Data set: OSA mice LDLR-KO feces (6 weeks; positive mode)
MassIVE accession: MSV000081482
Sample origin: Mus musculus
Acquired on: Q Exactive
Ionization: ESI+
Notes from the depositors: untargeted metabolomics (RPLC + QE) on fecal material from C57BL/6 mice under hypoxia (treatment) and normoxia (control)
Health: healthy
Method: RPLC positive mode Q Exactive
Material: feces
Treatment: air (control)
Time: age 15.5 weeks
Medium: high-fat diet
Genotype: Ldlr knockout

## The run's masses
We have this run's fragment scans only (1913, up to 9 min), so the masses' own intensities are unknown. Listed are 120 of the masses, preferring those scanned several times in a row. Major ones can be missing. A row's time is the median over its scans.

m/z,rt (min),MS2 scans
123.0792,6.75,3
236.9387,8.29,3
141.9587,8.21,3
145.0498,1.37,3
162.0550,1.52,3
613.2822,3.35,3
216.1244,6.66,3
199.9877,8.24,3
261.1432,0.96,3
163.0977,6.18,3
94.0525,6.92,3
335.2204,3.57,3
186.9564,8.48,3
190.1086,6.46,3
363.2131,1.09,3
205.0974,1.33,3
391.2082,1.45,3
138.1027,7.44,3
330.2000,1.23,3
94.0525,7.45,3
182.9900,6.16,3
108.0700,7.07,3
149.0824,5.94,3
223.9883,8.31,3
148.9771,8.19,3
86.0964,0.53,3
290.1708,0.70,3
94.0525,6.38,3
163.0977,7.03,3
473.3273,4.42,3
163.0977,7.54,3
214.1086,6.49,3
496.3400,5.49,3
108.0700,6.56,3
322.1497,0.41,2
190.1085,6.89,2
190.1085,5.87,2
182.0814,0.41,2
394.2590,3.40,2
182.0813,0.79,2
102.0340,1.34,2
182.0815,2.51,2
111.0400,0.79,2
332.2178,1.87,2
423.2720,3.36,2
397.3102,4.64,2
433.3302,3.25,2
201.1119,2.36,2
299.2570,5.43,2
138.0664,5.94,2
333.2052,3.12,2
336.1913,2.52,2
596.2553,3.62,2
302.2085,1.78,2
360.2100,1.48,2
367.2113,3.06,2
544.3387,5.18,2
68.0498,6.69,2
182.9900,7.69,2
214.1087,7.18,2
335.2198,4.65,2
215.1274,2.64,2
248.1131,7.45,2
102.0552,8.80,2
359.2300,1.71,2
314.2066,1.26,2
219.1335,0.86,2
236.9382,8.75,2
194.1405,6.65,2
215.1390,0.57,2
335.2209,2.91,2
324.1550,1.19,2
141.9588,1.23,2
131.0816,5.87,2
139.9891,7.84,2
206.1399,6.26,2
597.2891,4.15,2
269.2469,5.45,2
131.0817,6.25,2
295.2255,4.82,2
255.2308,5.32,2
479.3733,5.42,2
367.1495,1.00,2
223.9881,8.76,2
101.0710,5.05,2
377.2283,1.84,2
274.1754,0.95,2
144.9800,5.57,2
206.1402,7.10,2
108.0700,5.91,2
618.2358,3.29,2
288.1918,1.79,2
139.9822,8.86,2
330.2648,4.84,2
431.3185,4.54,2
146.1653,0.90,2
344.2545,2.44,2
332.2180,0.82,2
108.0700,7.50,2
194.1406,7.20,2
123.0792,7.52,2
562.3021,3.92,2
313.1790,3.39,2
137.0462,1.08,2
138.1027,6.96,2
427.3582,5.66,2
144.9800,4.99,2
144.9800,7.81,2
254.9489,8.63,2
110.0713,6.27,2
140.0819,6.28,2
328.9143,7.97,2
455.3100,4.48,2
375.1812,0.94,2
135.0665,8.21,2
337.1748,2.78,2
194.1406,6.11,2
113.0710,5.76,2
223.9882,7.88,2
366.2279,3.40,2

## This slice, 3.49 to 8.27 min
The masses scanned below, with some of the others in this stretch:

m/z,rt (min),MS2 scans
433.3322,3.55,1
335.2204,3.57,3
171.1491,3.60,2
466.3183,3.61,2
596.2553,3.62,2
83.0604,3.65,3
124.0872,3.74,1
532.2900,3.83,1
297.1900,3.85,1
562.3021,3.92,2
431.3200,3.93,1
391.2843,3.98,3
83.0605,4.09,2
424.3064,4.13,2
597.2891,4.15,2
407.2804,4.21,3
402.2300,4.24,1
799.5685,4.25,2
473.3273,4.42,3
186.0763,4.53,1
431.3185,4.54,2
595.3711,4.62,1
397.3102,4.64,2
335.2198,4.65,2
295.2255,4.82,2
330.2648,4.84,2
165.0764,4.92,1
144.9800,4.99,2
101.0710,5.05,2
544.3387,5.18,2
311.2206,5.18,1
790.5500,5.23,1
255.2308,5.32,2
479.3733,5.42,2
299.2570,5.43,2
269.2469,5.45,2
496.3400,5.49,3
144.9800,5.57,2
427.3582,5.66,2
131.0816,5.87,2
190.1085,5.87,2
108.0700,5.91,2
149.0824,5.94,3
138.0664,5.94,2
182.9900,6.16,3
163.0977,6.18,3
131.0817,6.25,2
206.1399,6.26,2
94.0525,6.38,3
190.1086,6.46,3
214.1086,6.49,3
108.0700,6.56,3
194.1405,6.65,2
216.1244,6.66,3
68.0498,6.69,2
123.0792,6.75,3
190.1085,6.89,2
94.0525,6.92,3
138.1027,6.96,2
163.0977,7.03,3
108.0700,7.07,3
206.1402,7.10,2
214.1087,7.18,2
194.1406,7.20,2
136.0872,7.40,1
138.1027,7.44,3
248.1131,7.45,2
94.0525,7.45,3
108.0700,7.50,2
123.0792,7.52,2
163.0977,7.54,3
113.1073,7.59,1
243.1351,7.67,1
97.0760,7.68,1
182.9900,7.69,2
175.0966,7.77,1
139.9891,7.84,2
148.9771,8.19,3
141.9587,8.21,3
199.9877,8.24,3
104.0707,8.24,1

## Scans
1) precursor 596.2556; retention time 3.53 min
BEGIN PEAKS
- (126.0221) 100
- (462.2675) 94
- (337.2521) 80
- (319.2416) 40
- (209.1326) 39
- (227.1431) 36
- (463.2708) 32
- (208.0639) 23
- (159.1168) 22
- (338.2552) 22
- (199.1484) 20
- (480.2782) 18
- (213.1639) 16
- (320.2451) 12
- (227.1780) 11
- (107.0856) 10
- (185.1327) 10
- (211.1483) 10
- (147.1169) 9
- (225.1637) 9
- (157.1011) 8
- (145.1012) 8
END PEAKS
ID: [M+H]+ of C26H45NO10S2; a weak lead is 3-Sulfocholyltaurine, CC(CCC(=O)NCCS(=O)(=O)O)C1CCC2C3C(O)CC4CC(OS(=O)(=O)O)CCC4(C)C3CC(O)C12C or something close to it. Likely class: Steroids and steroid derivatives.
Structure candidates for C26H45NO10S2 [M+H]+, most likely first: 3-Sulfocholyltaurine, CC(CCC(=O)NCCS(=O)(=O)O)C1CCC2C3C(O)CC4CC(OS(=O)(=O)O)CCC4(C)C3CC(O)C12C: 40%; CC(CCC(=O)NCCS(=O)(=O)O)C1CCC2C3C(OS(=O)(=O)O)CC4CC(O)CCC4(C)C3CC(O)C12C: 13%; CC(CCC(=O)NCCS(=O)(=O)O)C1CCC2C3C(OS(=O)(=O)O)C(O)C4CC(O)CCC4(C)C3CCC12C: 6%; something else: 41%
Annotated peaks: 107.0856 = C8H11+; 126.0221 = C2H8NO3S+; 145.1012 = C11H13+; 147.1169 = C11H15+; 157.1011 = C12H13+; 159.1168 = C12H15+; 185.1327 = C14H17+; 199.1484 = C15H19+; 208.0639 = C7H14NO4S+; 209.1326 = C16H17+; 211.1483 = C16H19+; 213.1639 = C16H21+; 225.1637 = C17H21+; 227.1431 = C16H19O+; 227.1780 = C17H23+; 319.2416 = C24H31+; 337.2521 = C24H33O+; 462.2675 = C22H40NO9+

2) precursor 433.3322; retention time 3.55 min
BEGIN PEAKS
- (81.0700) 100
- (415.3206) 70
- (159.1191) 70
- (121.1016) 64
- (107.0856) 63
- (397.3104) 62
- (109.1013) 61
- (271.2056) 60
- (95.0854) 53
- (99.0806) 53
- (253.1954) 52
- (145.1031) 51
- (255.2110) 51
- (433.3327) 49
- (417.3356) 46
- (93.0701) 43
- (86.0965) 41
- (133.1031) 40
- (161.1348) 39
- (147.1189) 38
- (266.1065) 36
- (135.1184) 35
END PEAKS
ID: Precursor loses H2O to 415.3206, 2 H2O to 397.3104. By mass alone: 121.1016 C9H13+, 109.1013 C8H13+, 107.0856 C8H11+, 95.0854 C7H11+, 93.0701 C7H9+, 86.0965 C5H12N+, 81.0700 C6H9+. Commonly read as 86.0965 (leucine or isoleucine immonium), though other structures fit.

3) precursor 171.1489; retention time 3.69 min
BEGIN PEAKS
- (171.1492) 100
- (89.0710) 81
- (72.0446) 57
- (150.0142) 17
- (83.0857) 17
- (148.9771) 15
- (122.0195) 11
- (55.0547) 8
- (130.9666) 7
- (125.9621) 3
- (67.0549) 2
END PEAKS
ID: [M+H]+ of C9H18N2O; best candidate, uncertain: 3-Cyclohexyl-1,1-dimethylurea, CN(C)C(=O)NC1CCCCC1. Likely class: Organic carbonic acids and derivatives.
Structure candidates for C9H18N2O [M+H]+, most likely first: 3-Cyclohexyl-1,1-dimethylurea, CN(C)C(=O)NC1CCCCC1: 63%; something else: 37%
Annotated peaks: 55.0547 = C4H7+; 72.0446 = C3H6NO+; 83.0857 = C6H11+; 89.0710 = C3H9N2O+; 171.1492 = C9H19N2O+ precursor

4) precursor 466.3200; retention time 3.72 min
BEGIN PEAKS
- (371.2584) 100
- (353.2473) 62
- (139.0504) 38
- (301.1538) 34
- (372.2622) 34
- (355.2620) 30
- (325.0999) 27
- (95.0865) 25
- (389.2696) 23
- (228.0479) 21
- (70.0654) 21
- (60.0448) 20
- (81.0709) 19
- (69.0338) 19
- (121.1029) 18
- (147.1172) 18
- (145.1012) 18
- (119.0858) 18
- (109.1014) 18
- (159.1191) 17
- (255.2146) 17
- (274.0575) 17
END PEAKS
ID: [M+H]+ of C26H43NO6; a weak lead is glycohyocholic acid, CC(CCC(=O)NCC(=O)O)C1CCC2C3C(O)C(O)C4CC(O)CCC4(C)C3CCC12C or something close to it. This scan alone may not settle the call.
Annotated peaks: 60.0448 = C2H6NO+; 69.0338 = C4H5O+; 70.0654 = C4H8N+; 81.0709 = C6H9+; 95.0865 = C7H11+; 109.1014 = C8H13+; 119.0858 = C9H11+; 145.1012 = C11H13+; 147.1172 = C11H15+; 301.1538 = C14H23NO6+•; 353.2473 = C24H33O2+; 355.2620 = C24H35O2+; 371.2584 = C24H35O3+; 389.2696 = C24H37O4+

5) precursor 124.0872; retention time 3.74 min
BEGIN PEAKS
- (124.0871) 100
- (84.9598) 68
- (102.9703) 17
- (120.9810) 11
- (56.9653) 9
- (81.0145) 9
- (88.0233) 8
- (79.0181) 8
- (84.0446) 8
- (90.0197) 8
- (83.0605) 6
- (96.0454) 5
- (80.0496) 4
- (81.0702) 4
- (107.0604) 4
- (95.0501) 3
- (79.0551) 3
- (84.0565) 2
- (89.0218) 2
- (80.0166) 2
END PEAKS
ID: Ion formula probably C6H10N3+.

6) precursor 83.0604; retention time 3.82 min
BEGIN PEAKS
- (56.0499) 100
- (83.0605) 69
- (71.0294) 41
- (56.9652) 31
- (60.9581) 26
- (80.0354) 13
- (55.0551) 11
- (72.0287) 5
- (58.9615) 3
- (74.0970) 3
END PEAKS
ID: The ion is C4H7N2+. This scan alone may not settle the call.

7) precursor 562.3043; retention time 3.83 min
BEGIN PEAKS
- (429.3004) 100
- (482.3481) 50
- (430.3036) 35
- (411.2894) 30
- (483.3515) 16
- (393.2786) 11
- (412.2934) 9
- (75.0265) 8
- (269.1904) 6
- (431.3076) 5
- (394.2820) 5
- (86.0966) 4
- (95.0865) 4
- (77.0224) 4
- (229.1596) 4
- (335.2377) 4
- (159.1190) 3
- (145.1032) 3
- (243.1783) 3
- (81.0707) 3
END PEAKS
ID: Ion formula probably C27H48NO9S+.

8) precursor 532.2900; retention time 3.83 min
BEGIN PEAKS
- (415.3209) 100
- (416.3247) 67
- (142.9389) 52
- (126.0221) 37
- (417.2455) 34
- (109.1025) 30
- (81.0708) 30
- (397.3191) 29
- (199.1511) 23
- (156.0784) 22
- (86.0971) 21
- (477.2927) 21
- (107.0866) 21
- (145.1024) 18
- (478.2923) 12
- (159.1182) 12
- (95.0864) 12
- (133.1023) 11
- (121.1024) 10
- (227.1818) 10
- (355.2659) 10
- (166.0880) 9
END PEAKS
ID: By mass alone: 145.1024 C11H13+, 133.1023 C10H13+, 107.0866 C8H11+, 95.0864 C7H11+, 86.0971 C5H12N+, 81.0708 C6H9+. Commonly read as 86.0971 (leucine or isoleucine immonium), though other structures fit.

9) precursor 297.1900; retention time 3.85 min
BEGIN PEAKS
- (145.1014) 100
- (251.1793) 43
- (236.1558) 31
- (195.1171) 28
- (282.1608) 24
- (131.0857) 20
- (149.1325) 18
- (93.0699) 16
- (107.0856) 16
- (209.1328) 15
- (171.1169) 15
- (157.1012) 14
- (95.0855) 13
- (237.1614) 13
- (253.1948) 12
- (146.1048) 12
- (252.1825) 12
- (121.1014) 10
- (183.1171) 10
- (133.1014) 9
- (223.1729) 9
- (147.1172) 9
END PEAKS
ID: By mass alone: 149.1325 C11H17+, 147.1172 C11H15+, 133.1014 C10H13+, 121.1014 C9H13+, 107.0856 C8H11+, 95.0855 C7H11+, 93.0699 C7H9+.

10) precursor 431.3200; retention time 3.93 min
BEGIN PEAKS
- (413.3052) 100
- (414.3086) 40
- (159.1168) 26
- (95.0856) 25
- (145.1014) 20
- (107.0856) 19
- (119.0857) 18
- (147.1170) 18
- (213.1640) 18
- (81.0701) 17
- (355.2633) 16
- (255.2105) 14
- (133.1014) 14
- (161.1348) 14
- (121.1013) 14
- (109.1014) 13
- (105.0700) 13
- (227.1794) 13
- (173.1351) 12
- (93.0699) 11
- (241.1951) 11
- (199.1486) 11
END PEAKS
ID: By mass alone: 159.1168 C12H15+, 147.1170 C11H15+, 145.1014 C11H13+, 133.1014 C10H13+, 121.1013 C9H13+, 119.0857 C9H11+, 109.1014 C8H13+, 107.0856 C8H11+, 105.0700 C8H9+, 95.0856 C7H11+, 93.0699 C7H9+, 81.0701 C6H9+.

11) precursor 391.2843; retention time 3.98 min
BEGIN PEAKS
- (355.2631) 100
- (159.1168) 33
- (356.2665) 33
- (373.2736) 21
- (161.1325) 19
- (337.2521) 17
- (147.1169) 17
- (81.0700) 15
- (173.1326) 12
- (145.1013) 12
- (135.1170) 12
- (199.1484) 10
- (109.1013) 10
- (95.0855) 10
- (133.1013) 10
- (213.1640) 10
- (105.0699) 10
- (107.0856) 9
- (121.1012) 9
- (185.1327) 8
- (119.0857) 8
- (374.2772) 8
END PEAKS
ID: Likely cholic acid, CC(CCC(=O)O)C1CCC2C3C(O)CC4CC(O)CCC4(C)C3CC(O)C12C or a close isomer (C24H40O5, [M+H-H2O]+). Likely class: Steroids and steroid derivatives.
Structure candidates, most likely first: cholic acid, CC(CCC(=O)O)C1CCC2C3C(O)CC4CC(O)CCC4(C)C3CC(O)C12C as [M+H-H2O]+: 35%; CC(CCC(=O)O)C1CCC2C3CCC4CC(O)CCC4(C)C34OC4CC12C as [M+H]+: 4%; 3beta-Hydroxy-11-oxo-5beta-cholan-24-oic Acid, CC(CCC(=O)O)C1CCC2C3CCC4CC(O)CCC4(C)C3C(=O)CC12C as [M+H]+: 4%; CC(CCC(=O)O)C1CCC2C3C(O)CC4CC(O)CCC4(C)C3C(O)CC12C as [M+H-H2O]+: 4%; 3alpha,12alpha,15alpha-Trihydroxy-5beta-cholan-24-oic Acid, CC(CCC(=O)O)C1CC(O)C2C3CCC4CC(O)CCC4(C)C3CC(O)C12C as [M+H-H2O]+: 4%; something else: 49%
Annotated peaks: 81.0700 = C6H9+; 95.0855 = C7H11+; 105.0699 = C8H9+; 107.0856 = C8H11+; 109.1013 = C8H13+; 119.0857 = C9H11+; 121.1012 = C9H13+; 133.1013 = C10H13+; 135.1170 = C10H15+; 145.1013 = C11H13+; 147.1169 = C11H15+; 159.1168 = C12H15+; 161.1325 = C12H17+; 173.1326 = C13H17+; 185.1327 = C14H17+; 199.1484 = C15H19+; 213.1640 = C16H21+; 337.2521 = C24H33O+; 355.2631 = C24H35O2+; 373.2736 = C24H37O3+

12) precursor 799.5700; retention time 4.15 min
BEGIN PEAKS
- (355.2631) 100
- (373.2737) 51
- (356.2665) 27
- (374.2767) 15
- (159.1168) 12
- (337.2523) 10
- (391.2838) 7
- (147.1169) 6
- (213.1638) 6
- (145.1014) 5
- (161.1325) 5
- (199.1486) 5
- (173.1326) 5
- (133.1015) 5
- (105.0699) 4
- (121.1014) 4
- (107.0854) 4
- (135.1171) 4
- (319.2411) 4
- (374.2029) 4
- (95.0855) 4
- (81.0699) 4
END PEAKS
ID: Ion formula probably C48H79O9+. This ion alone may not settle the call.
Annotated peaks: 105.0699 = C8H9+; 107.0854 = C8H11+; 121.1014 = C9H13+; 133.1015 = C10H13+; 135.1171 = C10H15+; 145.1014 = C11H13+; 147.1169 = C11H15+; 159.1168 = C12H15+; 161.1325 = C12H17+; 173.1326 = C13H17+; 199.1486 = C15H19+; 213.1638 = C16H21+; 337.2523 = C24H33O+; 355.2631 = C24H35O2+; 373.2737 = C24H37O3+; 391.2838 = C24H39O4+

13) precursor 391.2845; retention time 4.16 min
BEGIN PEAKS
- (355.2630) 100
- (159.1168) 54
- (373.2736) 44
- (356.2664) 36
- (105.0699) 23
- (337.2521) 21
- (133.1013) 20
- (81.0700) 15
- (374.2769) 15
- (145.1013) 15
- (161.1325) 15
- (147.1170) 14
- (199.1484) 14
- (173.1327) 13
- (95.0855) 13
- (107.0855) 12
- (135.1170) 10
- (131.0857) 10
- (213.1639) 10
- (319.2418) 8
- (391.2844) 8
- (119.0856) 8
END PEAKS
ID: Likely cholic acid, CC(CCC(=O)O)C1CCC2C3C(O)CC4CC(O)CCC4(C)C3CC(O)C12C or a close isomer (C24H40O5, [M+H-H2O]+). Likely class: Steroids and steroid derivatives.
Structure candidates, most likely first: cholic acid, CC(CCC(=O)O)C1CCC2C3C(O)CC4CC(O)CCC4(C)C3CC(O)C12C as [M+H-H2O]+: 35%; CC(CCC(=O)O)C1CCC2C3CCC4CC(O)CCC4(C)C34OC4CC12C as [M+H]+: 4%; 3beta-Hydroxy-11-oxo-5beta-cholan-24-oic Acid, CC(CCC(=O)O)C1CCC2C3CCC4CC(O)CCC4(C)C3C(=O)CC12C as [M+H]+: 4%; CC(CCC(=O)O)C1CCC2C3C(O)CC4CC(O)CCC4(C)C3C(O)CC12C as [M+H-H2O]+: 4%; 3alpha,12alpha,15alpha-Trihydroxy-5beta-cholan-24-oic Acid, CC(CCC(=O)O)C1CC(O)C2C3CCC4CC(O)CCC4(C)C3CC(O)C12C as [M+H-H2O]+: 4%; something else: 49%
Annotated peaks: 81.0700 = C6H9+; 95.0855 = C7H11+; 105.0699 = C8H9+; 107.0855 = C8H11+; 119.0856 = C9H11+; 131.0857 = C10H11+; 133.1013 = C10H13+; 135.1170 = C10H15+; 145.1013 = C11H13+; 147.1170 = C11H15+; 159.1168 = C12H15+; 161.1325 = C12H17+; 173.1327 = C13H17+; 199.1484 = C15H19+; 213.1639 = C16H21+; 319.2418 = C24H31+; 337.2521 = C24H33O+; 355.2630 = C24H35O2+; 373.2736 = C24H37O3+; 391.2844 = C24H39O4+ precursor

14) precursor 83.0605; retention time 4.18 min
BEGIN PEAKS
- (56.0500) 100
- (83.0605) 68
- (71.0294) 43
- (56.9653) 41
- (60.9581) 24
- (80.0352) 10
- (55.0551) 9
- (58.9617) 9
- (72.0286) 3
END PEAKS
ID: The ion is C4H7N2+. This scan alone may not settle the call.

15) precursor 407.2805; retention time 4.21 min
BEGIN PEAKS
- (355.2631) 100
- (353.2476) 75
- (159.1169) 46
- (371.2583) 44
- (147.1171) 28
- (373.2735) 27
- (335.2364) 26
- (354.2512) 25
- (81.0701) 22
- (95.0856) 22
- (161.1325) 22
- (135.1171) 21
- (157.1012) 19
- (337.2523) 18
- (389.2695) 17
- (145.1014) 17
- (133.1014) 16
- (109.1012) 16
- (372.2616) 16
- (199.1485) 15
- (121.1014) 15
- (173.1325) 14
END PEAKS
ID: The ion is C24H39O5+. Likely class: Steroids and steroid derivatives.
Annotated peaks: 81.0701 = C6H9+; 95.0856 = C7H11+; 109.1012 = C8H13+; 121.1014 = C9H13+; 133.1014 = C10H13+; 135.1171 = C10H15+; 145.1014 = C11H13+; 147.1171 = C11H15+; 157.1012 = C12H13+; 159.1169 = C12H15+; 161.1325 = C12H17+; 173.1325 = C13H17+; 199.1485 = C15H19+; 335.2364 = C24H31O+; 353.2476 = C24H33O2+; 371.2583 = C24H35O3+; 389.2695 = C24H37O4+

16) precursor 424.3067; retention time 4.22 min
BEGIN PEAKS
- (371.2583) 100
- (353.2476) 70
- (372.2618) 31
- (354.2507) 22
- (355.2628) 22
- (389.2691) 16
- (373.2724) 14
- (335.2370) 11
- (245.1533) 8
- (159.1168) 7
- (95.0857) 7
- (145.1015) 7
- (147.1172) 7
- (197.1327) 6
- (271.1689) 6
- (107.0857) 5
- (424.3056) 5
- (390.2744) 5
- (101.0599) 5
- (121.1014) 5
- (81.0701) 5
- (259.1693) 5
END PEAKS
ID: Likely 3-alpha-7-beta-12-keto, CC(CCC(=O)O)C1CCC2C3C(O)CC4CC(O)CCC4(C)C3CC(=O)C12C or a close isomer (C24H38O5, [M+NH4]+). Likely class: Steroids and steroid derivatives. This scan alone may not settle the call.
Structure candidates for C24H38O5 [M+NH4]+, most likely first: 3-alpha-7-beta-12-keto, CC(CCC(=O)O)C1CCC2C3C(O)CC4CC(O)CCC4(C)C3CC(=O)C12C: 32%; CC(CCC(=O)O)C1CCC2C3C(O)CC4CC(O)CCC4(C)C3C(=O)CC12C: 12%; CC(CCC(=O)O)C1CCC2C3CCC4CC(O)CCC4(C)C3CC(=O)OC12C: 8%; CC(CCC(=O)O)C1CCC2C3C(=O)C(O)C4CC(O)CCC4(C)C3CCC12C: 7%; CC(CCC(=O)O)C1CCC2C3OC(=O)CC4CC(O)CCC4(C)C3CCC12C: 5%; something else: 36%
Annotated peaks: 81.0701 = C6H9+; 95.0857 = C7H11+; 101.0599 = C5H9O2+; 107.0857 = C8H11+; 121.1014 = C9H13+; 145.1015 = C11H13+; 147.1172 = C11H15+; 159.1168 = C12H15+; 197.1327 = C15H17+; 335.2370 = C24H31O+; 353.2476 = C24H33O2+; 371.2583 = C24H35O3+; 389.2691 = C24H37O4+; 424.3056 = C24H42NO5+ precursor

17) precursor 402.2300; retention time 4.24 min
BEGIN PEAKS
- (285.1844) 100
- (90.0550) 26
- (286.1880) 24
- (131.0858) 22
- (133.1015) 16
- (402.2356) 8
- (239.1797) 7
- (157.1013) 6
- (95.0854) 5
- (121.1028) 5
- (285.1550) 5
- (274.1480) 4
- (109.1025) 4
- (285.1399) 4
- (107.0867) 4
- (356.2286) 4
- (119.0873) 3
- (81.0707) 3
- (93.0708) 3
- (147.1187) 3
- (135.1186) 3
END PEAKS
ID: C23H32NO5+; most likely C23H31NO5 as [M+H]+. No structure assigned. Likely class: Prenol lipids.
Structure candidates for C23H31NO5 [M+H]+, most likely first: CC(NC(=O)C(C)c1ccc2c(c1)CCC1C(C)(C(=O)O)CCCC21C)C(=O)O (in silico): 12%; something else: 88%
Annotated peaks: 90.0550 = C3H8NO2+; 95.0854 = C7H11+; 131.0858 = C10H11+; 133.1015 = C10H13+; 157.1013 = C12H13+; 239.1797 = C18H23+; 285.1844 = C19H25O2+

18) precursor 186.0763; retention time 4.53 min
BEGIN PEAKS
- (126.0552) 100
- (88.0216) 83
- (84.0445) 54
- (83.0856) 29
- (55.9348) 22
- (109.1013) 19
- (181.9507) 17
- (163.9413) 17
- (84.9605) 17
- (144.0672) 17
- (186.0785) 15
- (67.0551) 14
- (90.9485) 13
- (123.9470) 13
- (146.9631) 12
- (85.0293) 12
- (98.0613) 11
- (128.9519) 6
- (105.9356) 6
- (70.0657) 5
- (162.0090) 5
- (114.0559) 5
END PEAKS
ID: The ion is C8H12NO4+.

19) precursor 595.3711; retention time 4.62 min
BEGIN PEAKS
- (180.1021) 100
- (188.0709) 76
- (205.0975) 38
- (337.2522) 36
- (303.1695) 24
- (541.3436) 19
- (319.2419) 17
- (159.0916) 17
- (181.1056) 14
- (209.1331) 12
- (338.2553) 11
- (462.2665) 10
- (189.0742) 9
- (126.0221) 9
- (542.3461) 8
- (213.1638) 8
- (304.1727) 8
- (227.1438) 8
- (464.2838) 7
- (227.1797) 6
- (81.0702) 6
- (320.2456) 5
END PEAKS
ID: [M+H]+ of C35H50N2O6; best candidate, uncertain: Trp-CA, CC(CCC(=O)NC(Cc1c[nH]c2ccccc12)C(=O)O)C1CCC2C3C(O)CC4CC(O)CCC4(C)C3CC(O)C12C. Likely class: Steroids and steroid derivatives.
Structure candidates for C35H50N2O6 [M+H]+, most likely first: Trp-CA, CC(CCC(=O)NC(Cc1c[nH]c2ccccc12)C(=O)O)C1CCC2C3C(O)CC4CC(O)CCC4(C)C3CC(O)C12C: 58%; something else: 42%
Annotated peaks: 81.0702 = C6H9+; 159.0916 = C10H11N2+; 180.1021 = C10H14NO2+; 188.0709 = C11H10NO2+; 205.0975 = C11H13N2O2+; 209.1331 = C16H17+; 213.1638 = C16H21+; 227.1438 = C16H19O+; 227.1797 = C17H23+; 303.1695 = C17H23N2O3+; 319.2419 = C24H31+; 337.2522 = C24H33O+; 541.3436 = C35H45N2O3+

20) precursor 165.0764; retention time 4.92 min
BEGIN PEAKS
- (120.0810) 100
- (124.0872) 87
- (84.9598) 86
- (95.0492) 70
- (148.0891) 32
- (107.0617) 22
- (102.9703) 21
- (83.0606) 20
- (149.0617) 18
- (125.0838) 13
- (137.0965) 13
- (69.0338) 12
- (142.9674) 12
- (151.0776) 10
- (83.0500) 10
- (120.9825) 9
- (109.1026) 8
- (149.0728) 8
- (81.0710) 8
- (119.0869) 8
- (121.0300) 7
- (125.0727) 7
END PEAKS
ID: By mass alone: 83.0606 C4H7N2+.

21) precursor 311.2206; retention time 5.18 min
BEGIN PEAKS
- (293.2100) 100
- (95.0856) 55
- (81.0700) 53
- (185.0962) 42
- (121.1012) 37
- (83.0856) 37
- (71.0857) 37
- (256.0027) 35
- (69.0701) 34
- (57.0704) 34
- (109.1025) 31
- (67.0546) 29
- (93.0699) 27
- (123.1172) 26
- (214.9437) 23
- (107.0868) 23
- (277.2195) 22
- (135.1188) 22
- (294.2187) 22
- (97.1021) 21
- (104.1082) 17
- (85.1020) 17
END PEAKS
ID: Ion formula probably C18H31O4+. This scan alone may not settle the call.
Annotated peaks: 57.0704 = C4H9+; 67.0546 = C5H7+; 69.0701 = C5H9+; 71.0857 = C5H11+; 81.0700 = C6H9+; 83.0856 = C6H11+; 85.1020 = C6H13+; 93.0699 = C7H9+; 95.0856 = C7H11+; 97.1021 = C7H13+; 121.1012 = C9H13+; 123.1172 = C9H15+; 293.2100 = C18H29O3+; 294.2187 = C18H30O3+•

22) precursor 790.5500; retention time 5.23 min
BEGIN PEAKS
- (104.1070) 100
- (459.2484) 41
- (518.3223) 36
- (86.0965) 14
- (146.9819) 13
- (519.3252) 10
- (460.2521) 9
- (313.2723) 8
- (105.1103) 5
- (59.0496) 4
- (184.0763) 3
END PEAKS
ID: By mass alone: 104.1070 C5H14NO+, 86.0965 C5H12N+. Commonly read as 104.1070 (choline), though other structures fit.

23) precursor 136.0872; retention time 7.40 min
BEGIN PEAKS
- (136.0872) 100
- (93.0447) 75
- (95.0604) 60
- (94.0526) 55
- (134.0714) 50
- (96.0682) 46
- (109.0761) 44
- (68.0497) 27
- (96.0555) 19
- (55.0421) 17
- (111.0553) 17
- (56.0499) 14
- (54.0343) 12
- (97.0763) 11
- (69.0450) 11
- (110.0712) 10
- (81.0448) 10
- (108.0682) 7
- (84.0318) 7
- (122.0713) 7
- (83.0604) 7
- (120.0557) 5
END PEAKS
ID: The ion is C7H10N3+.
Annotated peaks: 54.0343 = C3H4N+; 56.0499 = C3H6N+; 68.0497 = C4H6N+; 69.0450 = C3H5N2+; 81.0448 = C4H5N2+; 83.0604 = C4H7N2+; 93.0447 = C5H5N2+; 94.0526 = C5H6N2+•; 95.0604 = C5H7N2+; 96.0555 = C4H6N3+; 97.0763 = C5H9N2+; 109.0761 = C6H9N2+; 110.0712 = C5H8N3+; 120.0557 = C6H6N3+; 122.0713 = C6H8N3+; 136.0872 = C7H10N3+ precursor

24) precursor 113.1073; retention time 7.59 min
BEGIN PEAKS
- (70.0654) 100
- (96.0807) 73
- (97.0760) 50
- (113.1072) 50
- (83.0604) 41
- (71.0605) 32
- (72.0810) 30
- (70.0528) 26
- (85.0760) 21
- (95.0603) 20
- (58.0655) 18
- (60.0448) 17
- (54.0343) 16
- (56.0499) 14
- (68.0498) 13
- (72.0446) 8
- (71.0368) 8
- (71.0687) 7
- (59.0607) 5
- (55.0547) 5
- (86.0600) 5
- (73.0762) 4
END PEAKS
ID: The ion is C6H13N2+.
Annotated peaks: 54.0343 = C3H4N+; 55.0547 = C4H7+; 56.0499 = C3H6N+; 58.0655 = C3H8N+; 59.0607 = C2H7N2+; 68.0498 = C4H6N+; 70.0654 = C4H8N+; 71.0605 = C3H7N2+; 72.0810 = C4H10N+; 83.0604 = C4H7N2+; 85.0760 = C4H9N2+; 96.0807 = C6H10N+; 97.0760 = C5H9N2+; 113.1072 = C6H13N2+ precursor

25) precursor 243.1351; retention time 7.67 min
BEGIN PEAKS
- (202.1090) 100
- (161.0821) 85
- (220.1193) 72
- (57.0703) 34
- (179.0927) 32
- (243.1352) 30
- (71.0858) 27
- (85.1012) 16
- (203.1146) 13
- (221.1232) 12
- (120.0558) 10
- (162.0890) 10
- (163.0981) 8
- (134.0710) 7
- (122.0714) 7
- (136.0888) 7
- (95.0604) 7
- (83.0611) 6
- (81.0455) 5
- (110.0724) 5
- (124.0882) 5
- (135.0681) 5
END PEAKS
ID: The ion is C12H15N6+. This ion alone may not settle the call.
Annotated peaks: 57.0703 = C4H9+; 71.0858 = C5H11+; 81.0455 = C4H5N2+; 83.0611 = C4H7N2+; 95.0604 = C5H7N2+; 110.0724 = C5H8N3+; 120.0558 = C6H6N3+; 122.0714 = C6H8N3+; 134.0710 = C7H8N3+; 161.0821 = C8H9N4+; 163.0981 = C8H11N4+; 202.1090 = C10H12N5+; 243.1352 = C12H15N6+ precursor

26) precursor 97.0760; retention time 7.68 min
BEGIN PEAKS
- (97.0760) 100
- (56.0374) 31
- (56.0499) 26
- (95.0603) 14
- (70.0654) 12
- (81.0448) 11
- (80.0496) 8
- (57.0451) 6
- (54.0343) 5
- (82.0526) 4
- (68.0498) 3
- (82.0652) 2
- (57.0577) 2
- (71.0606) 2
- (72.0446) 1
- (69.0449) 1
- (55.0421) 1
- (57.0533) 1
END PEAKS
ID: The ion is C5H9N2+.
Annotated peaks: 54.0343 = C3H4N+; 56.0499 = C3H6N+; 57.0451 = C2H5N2+; 68.0498 = C4H6N+; 69.0449 = C3H5N2+; 70.0654 = C4H8N+; 71.0606 = C3H7N2+; 80.0496 = C5H6N+; 81.0448 = C4H5N2+; 97.0760 = C5H9N2+ precursor

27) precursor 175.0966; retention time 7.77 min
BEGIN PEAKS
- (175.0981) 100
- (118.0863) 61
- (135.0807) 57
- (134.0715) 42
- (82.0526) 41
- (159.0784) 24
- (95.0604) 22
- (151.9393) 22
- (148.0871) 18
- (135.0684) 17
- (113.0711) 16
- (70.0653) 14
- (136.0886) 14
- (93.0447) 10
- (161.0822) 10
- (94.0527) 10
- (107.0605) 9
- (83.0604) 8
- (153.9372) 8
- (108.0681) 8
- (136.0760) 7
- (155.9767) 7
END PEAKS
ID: Ion formula probably C9H11N4+. This ion alone may not settle the call.

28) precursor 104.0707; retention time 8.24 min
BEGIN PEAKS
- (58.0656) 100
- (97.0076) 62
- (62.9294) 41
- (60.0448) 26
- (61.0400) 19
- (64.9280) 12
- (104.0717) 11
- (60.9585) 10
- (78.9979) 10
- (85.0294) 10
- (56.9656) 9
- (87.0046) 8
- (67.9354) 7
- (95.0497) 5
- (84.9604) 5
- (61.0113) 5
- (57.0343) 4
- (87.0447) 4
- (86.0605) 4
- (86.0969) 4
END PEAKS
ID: C4H10NO2+; most likely C4H9NO2 as [M+H]+. No structure assigned.

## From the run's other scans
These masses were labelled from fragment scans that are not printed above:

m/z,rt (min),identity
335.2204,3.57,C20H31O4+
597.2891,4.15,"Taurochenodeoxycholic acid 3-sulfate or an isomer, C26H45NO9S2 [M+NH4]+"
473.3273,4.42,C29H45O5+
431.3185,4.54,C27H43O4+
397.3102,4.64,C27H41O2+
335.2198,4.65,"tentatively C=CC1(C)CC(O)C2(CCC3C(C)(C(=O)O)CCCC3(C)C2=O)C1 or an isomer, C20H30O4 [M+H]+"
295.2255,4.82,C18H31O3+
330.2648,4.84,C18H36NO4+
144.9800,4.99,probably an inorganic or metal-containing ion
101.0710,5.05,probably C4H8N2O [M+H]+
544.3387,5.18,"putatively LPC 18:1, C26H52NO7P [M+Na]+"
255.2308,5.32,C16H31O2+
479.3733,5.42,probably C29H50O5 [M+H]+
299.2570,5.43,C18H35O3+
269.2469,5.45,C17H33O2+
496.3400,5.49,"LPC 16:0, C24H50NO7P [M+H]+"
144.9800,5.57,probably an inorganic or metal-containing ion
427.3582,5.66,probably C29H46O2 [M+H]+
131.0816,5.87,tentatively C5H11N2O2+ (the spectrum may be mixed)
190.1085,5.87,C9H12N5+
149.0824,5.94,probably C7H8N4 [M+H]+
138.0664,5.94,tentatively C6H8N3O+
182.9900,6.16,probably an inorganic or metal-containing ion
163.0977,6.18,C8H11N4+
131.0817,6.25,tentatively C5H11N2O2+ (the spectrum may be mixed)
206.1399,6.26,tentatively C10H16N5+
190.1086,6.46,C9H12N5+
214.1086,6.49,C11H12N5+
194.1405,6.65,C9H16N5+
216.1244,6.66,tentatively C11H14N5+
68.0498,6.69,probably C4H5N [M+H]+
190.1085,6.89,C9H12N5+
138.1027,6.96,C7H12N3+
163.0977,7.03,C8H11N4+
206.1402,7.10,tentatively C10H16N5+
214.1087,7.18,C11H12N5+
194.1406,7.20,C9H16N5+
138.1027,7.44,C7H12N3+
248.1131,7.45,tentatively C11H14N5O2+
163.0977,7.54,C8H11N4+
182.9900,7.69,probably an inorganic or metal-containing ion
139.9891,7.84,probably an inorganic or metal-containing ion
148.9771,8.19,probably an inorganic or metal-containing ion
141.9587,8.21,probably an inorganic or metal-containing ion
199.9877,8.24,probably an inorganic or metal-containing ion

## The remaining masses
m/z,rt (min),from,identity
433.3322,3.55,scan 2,not assigned
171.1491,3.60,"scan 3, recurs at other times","tentatively 3-Cyclohexyl-1,1-dimethylurea, C9H18N2O [M+H]+ (perhaps background, or a peak's tail)"
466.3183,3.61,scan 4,"tentatively glycohyocholic acid or an isomer, C26H43NO6 [M+H]+"
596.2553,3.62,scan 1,"tentatively 3-Sulfocholyltaurine or an isomer, C26H45NO10S2 [M+H]+"
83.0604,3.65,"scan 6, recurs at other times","probably C4H7N2+ (perhaps background, or a peak's tail)"
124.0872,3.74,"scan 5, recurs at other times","tentatively C6H10N3+ (perhaps background, or a peak's tail)"
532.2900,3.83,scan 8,not assigned
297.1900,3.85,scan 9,not assigned
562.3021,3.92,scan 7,tentatively C27H48NO9S+
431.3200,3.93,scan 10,not assigned
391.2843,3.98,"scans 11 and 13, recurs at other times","likely cholic acid or an isomer, C24H40O5 [M+H-H2O]+ (perhaps background, or a peak's tail)"
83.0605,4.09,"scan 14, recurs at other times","probably C4H7N2+ (perhaps background, or a peak's tail)"
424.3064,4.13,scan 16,"likely 3-alpha-7-beta-12-keto or an isomer, C24H38O5 [M+NH4]+"
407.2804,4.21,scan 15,C24H39O5+
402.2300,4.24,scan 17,probably C23H31NO5 [M+H]+
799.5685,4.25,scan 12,tentatively C48H79O9+
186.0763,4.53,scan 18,probably C8H12NO4+
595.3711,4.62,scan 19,"tentatively Trp-CA, C35H50N2O6 [M+H]+"
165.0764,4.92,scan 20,not assigned
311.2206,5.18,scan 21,tentatively C18H31O4+
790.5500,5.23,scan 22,not assigned
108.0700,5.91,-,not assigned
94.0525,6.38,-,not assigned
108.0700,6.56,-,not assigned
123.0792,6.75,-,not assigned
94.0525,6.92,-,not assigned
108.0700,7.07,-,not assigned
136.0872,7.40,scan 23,C7H10N3+
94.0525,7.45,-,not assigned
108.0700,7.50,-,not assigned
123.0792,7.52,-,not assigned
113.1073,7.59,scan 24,C6H13N2+
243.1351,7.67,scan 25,probably C12H15N6+
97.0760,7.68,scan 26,C5H9N2+
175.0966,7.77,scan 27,tentatively C9H11N4+
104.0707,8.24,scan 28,probably C4H9NO2 [M+H]+